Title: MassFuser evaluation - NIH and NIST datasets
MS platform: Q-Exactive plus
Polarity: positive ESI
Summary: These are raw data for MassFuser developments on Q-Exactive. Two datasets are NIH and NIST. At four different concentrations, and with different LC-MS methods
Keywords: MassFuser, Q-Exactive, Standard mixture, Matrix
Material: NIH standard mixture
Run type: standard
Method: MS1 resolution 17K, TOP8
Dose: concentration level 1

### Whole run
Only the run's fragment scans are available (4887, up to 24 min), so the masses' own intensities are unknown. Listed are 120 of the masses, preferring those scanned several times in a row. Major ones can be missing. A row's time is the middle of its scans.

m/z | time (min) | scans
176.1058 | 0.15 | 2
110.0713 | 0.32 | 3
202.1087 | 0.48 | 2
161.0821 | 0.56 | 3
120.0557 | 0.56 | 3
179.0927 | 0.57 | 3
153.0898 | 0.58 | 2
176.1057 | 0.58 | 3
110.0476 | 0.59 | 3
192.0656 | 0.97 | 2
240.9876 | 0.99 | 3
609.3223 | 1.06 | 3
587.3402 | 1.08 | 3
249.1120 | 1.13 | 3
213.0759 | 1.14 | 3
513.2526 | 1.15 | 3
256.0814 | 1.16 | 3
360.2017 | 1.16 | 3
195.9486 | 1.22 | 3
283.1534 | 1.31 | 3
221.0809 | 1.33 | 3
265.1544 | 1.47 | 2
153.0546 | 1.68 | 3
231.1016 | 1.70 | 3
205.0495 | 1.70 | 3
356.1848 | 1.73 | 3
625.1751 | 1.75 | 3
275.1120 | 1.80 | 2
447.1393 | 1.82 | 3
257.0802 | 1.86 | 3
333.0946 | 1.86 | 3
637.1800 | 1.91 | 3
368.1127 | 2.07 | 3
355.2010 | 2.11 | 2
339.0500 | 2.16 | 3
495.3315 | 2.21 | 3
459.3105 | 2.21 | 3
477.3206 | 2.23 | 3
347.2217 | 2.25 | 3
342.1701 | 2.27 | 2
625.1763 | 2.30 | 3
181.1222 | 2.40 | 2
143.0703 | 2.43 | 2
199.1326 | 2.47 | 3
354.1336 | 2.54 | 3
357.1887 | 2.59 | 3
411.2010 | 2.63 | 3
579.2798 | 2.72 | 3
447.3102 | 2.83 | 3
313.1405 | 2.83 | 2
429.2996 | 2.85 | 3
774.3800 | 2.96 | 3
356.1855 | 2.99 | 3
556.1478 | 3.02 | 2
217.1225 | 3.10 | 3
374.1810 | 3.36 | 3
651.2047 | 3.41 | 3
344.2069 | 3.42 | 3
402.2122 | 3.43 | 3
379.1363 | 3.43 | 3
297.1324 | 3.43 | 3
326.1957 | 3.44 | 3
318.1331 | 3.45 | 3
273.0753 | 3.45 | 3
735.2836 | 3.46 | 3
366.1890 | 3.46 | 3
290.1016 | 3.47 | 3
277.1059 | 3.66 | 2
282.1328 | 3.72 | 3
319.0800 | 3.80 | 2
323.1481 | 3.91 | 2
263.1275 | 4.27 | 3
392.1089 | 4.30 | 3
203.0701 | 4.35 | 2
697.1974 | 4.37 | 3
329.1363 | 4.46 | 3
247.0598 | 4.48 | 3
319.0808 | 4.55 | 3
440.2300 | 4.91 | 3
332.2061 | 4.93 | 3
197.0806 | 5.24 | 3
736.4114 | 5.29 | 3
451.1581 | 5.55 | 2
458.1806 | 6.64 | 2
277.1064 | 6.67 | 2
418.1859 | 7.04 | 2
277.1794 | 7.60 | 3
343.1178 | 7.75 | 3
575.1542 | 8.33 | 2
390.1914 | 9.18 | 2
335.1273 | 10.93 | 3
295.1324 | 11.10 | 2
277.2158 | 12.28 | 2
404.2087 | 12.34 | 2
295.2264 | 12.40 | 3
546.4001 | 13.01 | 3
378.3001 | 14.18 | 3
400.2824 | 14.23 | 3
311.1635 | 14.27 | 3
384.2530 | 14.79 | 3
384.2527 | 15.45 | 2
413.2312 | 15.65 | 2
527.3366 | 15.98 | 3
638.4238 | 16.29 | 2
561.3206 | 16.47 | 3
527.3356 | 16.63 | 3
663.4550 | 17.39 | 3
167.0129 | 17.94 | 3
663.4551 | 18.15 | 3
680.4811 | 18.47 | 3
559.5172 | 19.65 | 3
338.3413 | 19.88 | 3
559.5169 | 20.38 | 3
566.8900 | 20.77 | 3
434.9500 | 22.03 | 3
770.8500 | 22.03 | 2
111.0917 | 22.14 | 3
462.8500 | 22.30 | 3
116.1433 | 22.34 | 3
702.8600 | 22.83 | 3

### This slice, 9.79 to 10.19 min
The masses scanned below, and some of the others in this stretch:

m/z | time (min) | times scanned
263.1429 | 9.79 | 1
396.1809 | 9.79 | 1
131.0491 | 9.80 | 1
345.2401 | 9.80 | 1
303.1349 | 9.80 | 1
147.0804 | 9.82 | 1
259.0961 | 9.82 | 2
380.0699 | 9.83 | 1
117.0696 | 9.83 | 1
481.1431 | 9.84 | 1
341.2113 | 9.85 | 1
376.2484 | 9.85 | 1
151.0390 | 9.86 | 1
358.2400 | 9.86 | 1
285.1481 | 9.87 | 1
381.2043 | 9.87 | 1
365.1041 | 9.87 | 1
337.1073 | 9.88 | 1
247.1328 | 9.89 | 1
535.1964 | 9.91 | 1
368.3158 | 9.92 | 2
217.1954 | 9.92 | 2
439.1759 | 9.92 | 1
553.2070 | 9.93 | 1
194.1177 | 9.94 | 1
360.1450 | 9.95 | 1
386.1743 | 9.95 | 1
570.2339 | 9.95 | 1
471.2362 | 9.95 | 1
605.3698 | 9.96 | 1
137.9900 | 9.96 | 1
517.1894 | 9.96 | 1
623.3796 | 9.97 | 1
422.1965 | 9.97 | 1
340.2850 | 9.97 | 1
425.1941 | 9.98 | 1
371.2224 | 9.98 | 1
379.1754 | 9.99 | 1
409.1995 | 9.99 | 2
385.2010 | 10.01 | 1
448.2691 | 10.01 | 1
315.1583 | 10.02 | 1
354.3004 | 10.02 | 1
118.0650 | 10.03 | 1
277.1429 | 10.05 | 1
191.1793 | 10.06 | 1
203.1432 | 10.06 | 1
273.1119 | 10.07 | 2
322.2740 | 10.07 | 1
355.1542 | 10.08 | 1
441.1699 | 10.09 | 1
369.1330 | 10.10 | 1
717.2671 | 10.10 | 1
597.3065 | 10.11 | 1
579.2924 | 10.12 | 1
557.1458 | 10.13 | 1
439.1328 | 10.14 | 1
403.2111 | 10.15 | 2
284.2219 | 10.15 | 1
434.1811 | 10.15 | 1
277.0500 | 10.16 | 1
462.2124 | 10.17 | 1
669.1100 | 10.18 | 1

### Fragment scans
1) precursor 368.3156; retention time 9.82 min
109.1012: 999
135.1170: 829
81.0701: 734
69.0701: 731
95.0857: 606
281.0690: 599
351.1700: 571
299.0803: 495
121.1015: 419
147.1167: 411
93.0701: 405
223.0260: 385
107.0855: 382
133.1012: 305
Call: Fragment formulas: 135.1170 C10H15+, 109.1012 C8H13+, 81.0701 C6H9+. C22H42NO3+; most likely C22H38O3 as [M+NH4]+. No structure assigned. Estimated probability 0.92.

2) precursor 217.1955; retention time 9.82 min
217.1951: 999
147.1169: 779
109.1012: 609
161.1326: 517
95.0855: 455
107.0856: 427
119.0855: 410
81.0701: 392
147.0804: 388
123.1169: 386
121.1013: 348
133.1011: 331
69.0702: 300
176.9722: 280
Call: The ion is C16H25+. Estimated probability 1.00.

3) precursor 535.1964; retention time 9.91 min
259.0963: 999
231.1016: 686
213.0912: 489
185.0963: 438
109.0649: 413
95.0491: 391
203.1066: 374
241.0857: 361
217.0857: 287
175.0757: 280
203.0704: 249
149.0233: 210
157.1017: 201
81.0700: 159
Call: Assigned ions: 259.0963 C15H15O4+, 231.1016 C14H15O3+. The ion is C30H31O9+. Estimated probability 0.98. Class: Naphthopyrans.

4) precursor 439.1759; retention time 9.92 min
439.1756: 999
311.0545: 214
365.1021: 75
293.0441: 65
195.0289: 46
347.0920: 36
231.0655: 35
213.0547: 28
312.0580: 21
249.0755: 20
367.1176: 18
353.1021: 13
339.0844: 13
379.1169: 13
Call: Assigned ions: 365.1021 C21H17O6+, 311.0545 C17H11O6+, 293.0441 C17H9O5+, 231.0655 C13H11O4+, 213.0547 C13H9O3+, 195.0289 C9H7O5+. C25H27O7+; most likely C25H26O7 as [M+H]+. No structure assigned. Estimated probability 0.98. Class: Isoflavonoids.

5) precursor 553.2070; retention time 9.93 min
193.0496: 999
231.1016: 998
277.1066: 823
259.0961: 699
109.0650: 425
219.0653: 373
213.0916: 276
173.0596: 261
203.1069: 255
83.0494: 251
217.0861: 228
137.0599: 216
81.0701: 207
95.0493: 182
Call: Assigned product ions: 277.1066 C15H17O5+, 259.0961 C15H15O4+, 231.1016 C14H15O3+, 193.0496 C10H9O4+. The ion is C30H33O10+. Estimated probability 0.99.

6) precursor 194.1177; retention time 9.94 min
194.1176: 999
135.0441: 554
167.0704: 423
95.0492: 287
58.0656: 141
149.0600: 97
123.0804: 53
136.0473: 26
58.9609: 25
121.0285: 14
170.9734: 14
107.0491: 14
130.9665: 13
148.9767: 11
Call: Assigned ions: 135.0441 C8H7O2+, 95.0492 C6H7O+, 58.0656 C3H8N+. C11H16NO2+; most likely C11H15NO2 as [M+H]+. No structure assigned. Estimated probability 0.73.

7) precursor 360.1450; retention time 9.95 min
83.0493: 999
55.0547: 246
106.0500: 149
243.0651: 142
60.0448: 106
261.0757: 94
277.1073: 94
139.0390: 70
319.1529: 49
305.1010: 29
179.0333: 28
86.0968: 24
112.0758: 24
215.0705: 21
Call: Peaks explained: 261.0757 C14H13O5+, 243.0651 C14H11O4+, 83.0493 C5H7O+, 55.0547 C4H7+. The ion is C19H22NO6+. Estimated probability 1.00.

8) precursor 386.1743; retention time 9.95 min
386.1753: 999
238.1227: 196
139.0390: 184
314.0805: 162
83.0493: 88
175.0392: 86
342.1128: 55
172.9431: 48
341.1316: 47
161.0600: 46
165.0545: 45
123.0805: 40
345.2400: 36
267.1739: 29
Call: Candidate ion formulas, none certain: C25H24NO3+, score 0.44; C17H28N3O5S+, score 0.11. Small ions: 83.0493 C5H7O+.

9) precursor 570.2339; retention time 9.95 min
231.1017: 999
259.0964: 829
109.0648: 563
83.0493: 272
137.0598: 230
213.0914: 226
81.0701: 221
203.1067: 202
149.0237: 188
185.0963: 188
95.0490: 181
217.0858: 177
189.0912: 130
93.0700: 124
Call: Fragments: 259.0964 C15H15O4+, 231.1017 C14H15O3+. C30H36NO10+; most likely C30H32O10 as [M+NH4]+. No structure assigned. Estimated probability 0.97. Class: Naphthopyrans.

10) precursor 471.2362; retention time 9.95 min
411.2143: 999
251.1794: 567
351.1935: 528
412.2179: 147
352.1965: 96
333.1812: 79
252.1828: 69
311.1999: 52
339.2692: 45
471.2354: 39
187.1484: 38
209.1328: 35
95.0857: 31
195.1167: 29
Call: Fragment formulas: 333.1812 C21H26NaO2+, 251.1794 C19H23+. C25H36NaO7+; most likely C25H36O7 as [M+Na]+. No structure assigned. Estimated probability 0.97. Class: Steroids and steroid derivatives.

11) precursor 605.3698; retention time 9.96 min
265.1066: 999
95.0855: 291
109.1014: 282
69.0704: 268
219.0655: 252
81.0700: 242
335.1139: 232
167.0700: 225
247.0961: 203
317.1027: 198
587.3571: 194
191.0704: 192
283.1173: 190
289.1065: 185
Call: Candidate ion formulas, none certain: C34H53O9+, score 0.80. If right, neutral C34H52O9, [M+H]+. Under C34H53O9+: assigned product ions: 265.1066 C14H17O5+, 109.1014 C8H13+, 95.0855 C7H11+, 69.0704 C5H9+. Losses from the precursor: H2O to 587.3571.

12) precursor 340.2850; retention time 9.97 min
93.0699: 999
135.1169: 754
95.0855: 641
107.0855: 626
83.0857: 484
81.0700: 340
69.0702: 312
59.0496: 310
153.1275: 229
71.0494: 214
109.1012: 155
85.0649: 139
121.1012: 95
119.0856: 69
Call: Fragment formulas: 135.1169 C10H15+, 107.0855 C8H11+, 95.0855 C7H11+, 93.0699 C7H9+. C20H38NO3+; most likely C20H34O3 as [M+NH4]+. No structure assigned. Estimated probability 0.94.

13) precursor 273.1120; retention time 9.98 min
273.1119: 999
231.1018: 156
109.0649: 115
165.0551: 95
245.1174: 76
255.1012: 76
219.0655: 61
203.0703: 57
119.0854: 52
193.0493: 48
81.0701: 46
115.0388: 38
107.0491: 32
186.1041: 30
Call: Assigned product ions: 255.1012 C16H15O3+, 245.1174 C15H17O3+, 231.1018 C14H15O3+, 219.0655 C12H11O4+, 165.0551 C9H9O3+, 109.0649 C7H9O+. The ion is C16H17O4+. Estimated probability 0.99.

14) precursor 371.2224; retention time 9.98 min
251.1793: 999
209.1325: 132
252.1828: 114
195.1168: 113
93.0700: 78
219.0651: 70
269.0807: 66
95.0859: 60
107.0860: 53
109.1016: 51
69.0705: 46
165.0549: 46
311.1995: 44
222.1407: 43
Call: Fragments: 251.1793 C19H23+, 219.0651 C12H11O4+, 209.1325 C16H17+, 195.1168 C15H15+, 95.0859 C7H11+, 93.0700 C7H9+. The ion is C23H31O4+. Estimated probability 1.00. Class: Prenol lipids.

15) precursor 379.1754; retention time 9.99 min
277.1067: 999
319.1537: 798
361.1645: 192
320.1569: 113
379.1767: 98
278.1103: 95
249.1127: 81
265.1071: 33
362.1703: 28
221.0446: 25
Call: Fragment formulas: 361.1645 C20H25O6+, 319.1537 C18H23O5+, 277.1067 C15H17O5+, 249.1127 C14H17O4+. C20H27O7+; most likely C20H26O7 as [M+H]+. No structure assigned. Estimated probability 0.99.

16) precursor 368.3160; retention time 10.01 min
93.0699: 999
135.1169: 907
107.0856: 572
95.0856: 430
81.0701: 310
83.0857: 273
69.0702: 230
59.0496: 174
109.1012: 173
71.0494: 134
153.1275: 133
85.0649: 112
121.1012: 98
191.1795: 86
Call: Fragments: 135.1169 C10H15+, 93.0699 C7H9+. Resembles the [M+CH3CN+H]+ spectrum of FA 18:1;O (m/z 340.2846); the precursor differs by +C2H4. Likely C20H38O3, observed as [M+CH3CN+H]+. The scaffold is a hypothesis.

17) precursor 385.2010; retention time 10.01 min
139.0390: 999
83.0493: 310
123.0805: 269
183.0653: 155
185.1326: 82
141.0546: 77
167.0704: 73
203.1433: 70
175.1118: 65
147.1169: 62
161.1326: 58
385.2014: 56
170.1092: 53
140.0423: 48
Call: Fragment formulas: 139.0390 C7H7O3+, 123.0805 C8H11O+, 83.0493 C5H7O+. The ion is C23H29O5+. Estimated probability 1.00.
Structure candidates, most likely first: COc1cc(=O)oc(C2(C)OC2C(C)=CC(C)=CC2(C)OC(C)C3(C)OC23)c1C as [M+H-H2O]+: 0.15; COc1cc(=O)oc(C(C)=CC(C)(O)C(O)C(C)=CC2(C)OC(C)C3(C)OC23)c1C as [M+H-2H2O]+: 0.11; Norpenicyrone, COc1cc(=O)oc(C(C)(O)C=C(C)C(O)C(C)=CC2(C)OC(C)C3(C)OC23)c1C as [M+H-2H2O]+: 0.10; COc1cc(=O)oc(C(C)(O)C(O)C(C)=CC(C)=CC2(C)OC(C)C3(C)OC23)c1C as [M+H-2H2O]+: 0.04; none of these: 0.60

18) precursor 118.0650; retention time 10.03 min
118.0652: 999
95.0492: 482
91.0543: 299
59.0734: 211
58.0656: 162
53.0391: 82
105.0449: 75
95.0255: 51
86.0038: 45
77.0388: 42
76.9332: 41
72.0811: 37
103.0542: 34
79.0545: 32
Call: Fragment formulas: 91.0543 C7H7+, 77.0388 C6H5+, 53.0391 C4H5+. Best ion formula, uncertain: C8H8N+.

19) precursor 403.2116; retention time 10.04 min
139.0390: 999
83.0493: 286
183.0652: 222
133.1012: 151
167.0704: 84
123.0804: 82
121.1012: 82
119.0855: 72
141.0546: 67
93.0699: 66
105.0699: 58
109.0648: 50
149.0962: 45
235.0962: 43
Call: Fragment formulas: 183.0652 C9H11O4+, 167.0704 C9H11O3+, 139.0390 C7H7O3+, 133.1012 C10H13+, 123.0804 C8H11O+, 83.0493 C5H7O+. C23H31O6+; most likely C23H30O6 as [M+H]+. No structure assigned. Estimated probability 0.72. Class: Pyrans.
Structure candidates, most likely first: COc1cc(=O)oc(C2(C)OC2C(C)=CC(C)=CC2(C)OC(C)C3(C)OC23)c1C as [M+H]+: 0.18; COc1cc(=O)oc(C(C)=CC(C)(O)C(O)C(C)=CC2(C)OC(C)C3(C)OC23)c1C as [M+H-H2O]+: 0.05; COc1cc(=O)oc(C(C)(O)C(O)C(C)=CC(C)=CC2(C)OC(C)C3(C)OC23)c1C as [M+H-H2O]+: 0.05; none of these: 0.72

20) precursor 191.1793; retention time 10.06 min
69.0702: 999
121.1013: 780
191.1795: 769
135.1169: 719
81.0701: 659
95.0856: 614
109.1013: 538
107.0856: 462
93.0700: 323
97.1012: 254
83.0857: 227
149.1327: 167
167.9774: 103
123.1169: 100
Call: Assigned ions: 121.1013 C9H13+, 69.0702 C5H9+. The ion is C14H23+. Estimated probability 1.00.

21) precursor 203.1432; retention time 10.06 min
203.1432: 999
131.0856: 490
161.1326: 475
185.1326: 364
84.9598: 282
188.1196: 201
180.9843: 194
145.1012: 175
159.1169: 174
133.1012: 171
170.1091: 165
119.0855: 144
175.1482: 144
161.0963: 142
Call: Fragments: 185.1326 C14H17+, 161.1326 C12H17+, 131.0856 C10H11+. The ion is C14H19O+. Estimated probability 0.99.

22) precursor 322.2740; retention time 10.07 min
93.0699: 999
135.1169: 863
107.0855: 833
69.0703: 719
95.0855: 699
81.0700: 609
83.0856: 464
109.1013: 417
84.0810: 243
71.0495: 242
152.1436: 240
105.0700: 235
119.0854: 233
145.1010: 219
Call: Best ion formula, uncertain: C20H36NO2+. This ion alone may not settle the call. Estimated probability 0.68.

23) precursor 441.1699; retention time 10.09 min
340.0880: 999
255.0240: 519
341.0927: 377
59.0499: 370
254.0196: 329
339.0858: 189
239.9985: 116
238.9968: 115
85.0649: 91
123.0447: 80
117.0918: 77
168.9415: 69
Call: Small ions: 123.0447 C7H7O2+, 117.0918 C6H13O2+, 85.0649 C5H9O+, 59.0499 C3H7O+.

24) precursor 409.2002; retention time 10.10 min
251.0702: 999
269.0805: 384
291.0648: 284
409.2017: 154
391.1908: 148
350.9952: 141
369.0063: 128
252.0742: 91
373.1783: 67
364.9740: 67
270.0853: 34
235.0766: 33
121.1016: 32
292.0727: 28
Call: Peaks explained: 391.1908 C25H27O4+, 269.0805 C16H13O4+, 251.0702 C16H11O3+. The ion is C25H29O5+. Estimated probability 0.99.

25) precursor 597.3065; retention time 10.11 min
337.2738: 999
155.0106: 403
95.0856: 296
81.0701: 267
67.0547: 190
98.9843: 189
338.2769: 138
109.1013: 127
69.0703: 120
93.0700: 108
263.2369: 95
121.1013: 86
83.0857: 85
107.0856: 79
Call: Fragments: 337.2738 C21H37O3+, 155.0106 C3H8O5P+, 98.9843 H4O4P+, 95.0856 C7H11+, 81.0701 C6H9+, 67.0547 C5H7+. A weak lead: LPI 18:2, C27H49O12P, [M+H]+. Estimated probability 0.59.

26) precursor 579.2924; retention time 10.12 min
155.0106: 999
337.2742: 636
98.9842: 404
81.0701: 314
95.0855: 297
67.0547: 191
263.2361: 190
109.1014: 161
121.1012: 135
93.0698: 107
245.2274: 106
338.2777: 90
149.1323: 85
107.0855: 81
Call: Best ion formula, uncertain: C27H48O11P+. Estimated probability 0.81. Class: Glycerophospholipids.

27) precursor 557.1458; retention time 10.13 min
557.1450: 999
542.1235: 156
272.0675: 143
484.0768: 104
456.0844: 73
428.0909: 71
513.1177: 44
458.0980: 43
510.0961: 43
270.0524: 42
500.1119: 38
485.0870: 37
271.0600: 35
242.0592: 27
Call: Assigned product ions: 513.1177 C29H21O9+, 485.0870 C27H17O9+. C31H25O10+; most likely C31H24O10 as [M+H]+. No structure assigned. Estimated probability 0.95.
Structure candidates for C31H24O10 [M+H]+, most likely first: COc1cc(OC)c2c(c1)c(-c1c(OC)c3c(cc(O)c4c(O)cc(C)oc43)cc1=O)c(O)c1c(=O)cc(C)oc12: 0.20; Aurasperone D, COc1cc(O)c2c(O)c3c(=O)cc(C)oc3c(-c3c(OC)cc4cc5oc(C)cc(=O)c5c(O)c4c3OC)c2c1: 0.20; COc1cc(OC)c2c(O)c3c(=O)cc(C)oc3cc2c1-c1c(OC)c2c(cc(O)c3c(O)cc(C)oc32)cc1=O: 0.03; 8'-O-demythylisonigerone, COc1cc(OC)c2c(O)c3c(=O)cc(C)oc3c(-c3c(O)c4c(O)cc(C)oc4c4c(OC)cc(=O)cc34)c2c1: 0.03; none of these: 0.54

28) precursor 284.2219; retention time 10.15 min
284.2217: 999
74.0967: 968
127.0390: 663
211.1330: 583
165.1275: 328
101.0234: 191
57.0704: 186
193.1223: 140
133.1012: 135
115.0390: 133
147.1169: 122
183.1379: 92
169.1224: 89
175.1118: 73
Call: Fragments: 211.1330 C12H19O3+, 165.1275 C11H17O+, 127.0390 C6H7O3+, 101.0234 C4H5O3+, 74.0967 C4H12N+, 57.0704 C4H9+. The ion is C16H30NO3+. Estimated probability 0.99.

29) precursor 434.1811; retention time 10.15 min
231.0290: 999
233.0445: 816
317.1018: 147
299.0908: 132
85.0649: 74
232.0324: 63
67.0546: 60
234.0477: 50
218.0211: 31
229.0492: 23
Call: Assigned ions: 317.1018 C17H17O6+, 299.0908 C17H15O5+, 233.0445 C12H9O5+, 231.0290 C12H7O5+, 85.0649 C5H9O+, 67.0546 C5H7+. C22H28NO8+; most likely C22H24O8 as [M+NH4]+. No structure assigned. Estimated probability 0.99. Class: Coumarins and derivatives.

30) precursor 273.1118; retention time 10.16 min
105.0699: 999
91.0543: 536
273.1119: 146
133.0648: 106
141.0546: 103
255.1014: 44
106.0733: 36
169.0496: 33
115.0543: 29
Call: Fragments: 105.0699 C8H9+, 91.0543 C7H7+. C16H17O4+; most likely C16H16O4 as [M+H]+. No structure assigned. Estimated probability 1.00. Class: Linear 1,3-diarylpropanoids.

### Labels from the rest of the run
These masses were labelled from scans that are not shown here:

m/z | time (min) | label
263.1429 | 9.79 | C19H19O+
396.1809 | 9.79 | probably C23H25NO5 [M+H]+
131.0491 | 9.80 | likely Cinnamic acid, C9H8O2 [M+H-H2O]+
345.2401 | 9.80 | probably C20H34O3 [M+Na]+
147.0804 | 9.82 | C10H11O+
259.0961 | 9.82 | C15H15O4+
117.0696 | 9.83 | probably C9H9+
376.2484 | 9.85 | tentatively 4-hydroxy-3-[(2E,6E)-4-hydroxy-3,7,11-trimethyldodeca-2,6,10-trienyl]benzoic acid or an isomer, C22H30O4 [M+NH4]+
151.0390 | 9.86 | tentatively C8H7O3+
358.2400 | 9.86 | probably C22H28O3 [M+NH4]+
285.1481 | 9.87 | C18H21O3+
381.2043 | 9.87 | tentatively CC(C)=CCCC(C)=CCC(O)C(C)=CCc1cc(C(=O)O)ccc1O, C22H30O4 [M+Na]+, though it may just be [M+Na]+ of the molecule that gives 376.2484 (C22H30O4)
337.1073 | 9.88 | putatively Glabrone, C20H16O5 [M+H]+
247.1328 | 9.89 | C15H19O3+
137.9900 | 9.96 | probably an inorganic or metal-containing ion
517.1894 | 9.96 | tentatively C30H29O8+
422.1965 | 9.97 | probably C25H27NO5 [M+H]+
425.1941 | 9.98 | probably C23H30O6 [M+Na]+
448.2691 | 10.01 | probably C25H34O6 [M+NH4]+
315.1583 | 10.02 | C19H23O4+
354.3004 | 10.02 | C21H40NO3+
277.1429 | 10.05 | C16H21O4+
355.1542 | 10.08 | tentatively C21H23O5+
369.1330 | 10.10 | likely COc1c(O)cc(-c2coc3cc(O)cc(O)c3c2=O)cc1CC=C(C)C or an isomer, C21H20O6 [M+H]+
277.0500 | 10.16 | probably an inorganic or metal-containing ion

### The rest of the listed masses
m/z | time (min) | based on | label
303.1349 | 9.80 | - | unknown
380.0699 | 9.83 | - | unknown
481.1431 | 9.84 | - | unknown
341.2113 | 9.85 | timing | probably [M+H-H2O]+ of the molecule that gives 376.2484 (C22H30O4)
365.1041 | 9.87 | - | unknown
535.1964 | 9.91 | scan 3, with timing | probably [M+H-H2O]+ of the molecule that gives 570.2339 (C30H32O10)
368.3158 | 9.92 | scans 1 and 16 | probably C22H38O3 [M+NH4]+
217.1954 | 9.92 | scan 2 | C16H25+
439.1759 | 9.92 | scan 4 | probably C25H26O7 [M+H]+
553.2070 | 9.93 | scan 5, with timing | probably [M+H]+ of the molecule that gives 570.2339 (C30H32O10)
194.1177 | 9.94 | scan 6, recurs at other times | probably C11H15NO2 [M+H]+ (perhaps background, or a peak's tail)
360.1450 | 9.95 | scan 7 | C19H22NO6+
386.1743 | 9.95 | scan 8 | unknown
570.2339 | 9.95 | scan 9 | probably C30H32O10 [M+NH4]+
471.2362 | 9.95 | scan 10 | probably C25H36O7 [M+Na]+
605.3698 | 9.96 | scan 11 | unknown
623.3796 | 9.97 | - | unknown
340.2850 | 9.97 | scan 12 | probably C20H34O3 [M+NH4]+
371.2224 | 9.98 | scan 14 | C23H31O4+
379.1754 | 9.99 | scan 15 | probably C20H26O7 [M+H]+
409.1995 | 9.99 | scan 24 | C25H29O5+
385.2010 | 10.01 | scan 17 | C23H29O5+
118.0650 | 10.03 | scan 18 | tentatively C8H8N+
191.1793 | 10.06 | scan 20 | C14H23+
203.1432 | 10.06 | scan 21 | C14H19O+
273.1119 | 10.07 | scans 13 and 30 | probably C16H16O4 [M+H]+
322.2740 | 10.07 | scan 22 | tentatively C20H36NO2+
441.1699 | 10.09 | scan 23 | unknown
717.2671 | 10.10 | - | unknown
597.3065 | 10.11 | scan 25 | tentatively LPI 18:2, C27H49O12P [M+H]+
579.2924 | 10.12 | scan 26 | tentatively C27H48O11P+
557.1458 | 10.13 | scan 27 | probably C31H24O10 [M+H]+
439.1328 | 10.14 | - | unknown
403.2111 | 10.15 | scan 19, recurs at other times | probably C23H30O6 [M+H]+ (perhaps background, or a peak's tail)
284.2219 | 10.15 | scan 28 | C16H30NO3+
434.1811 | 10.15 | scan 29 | probably C22H24O8 [M+NH4]+
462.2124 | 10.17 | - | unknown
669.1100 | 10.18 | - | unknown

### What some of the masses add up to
- At 9.85 min, 2 masses probably come from one molecule, tentatively 4-hydroxy-3-[(2E,6E)-4-hydroxy-3,7,11-trimethyldodeca-2,6,10-trienyl]benzoic acid or an isomer (C22H30O4): 376.2484 [M+NH4]+ and 341.2113 [M+H-H2O]+.
- At 9.95 min, 3 masses probably come from one molecule, C30H32O10: 570.2339 [M+NH4]+, 553.2070 [M+H]+ and 535.1964 [M+H-H2O]+.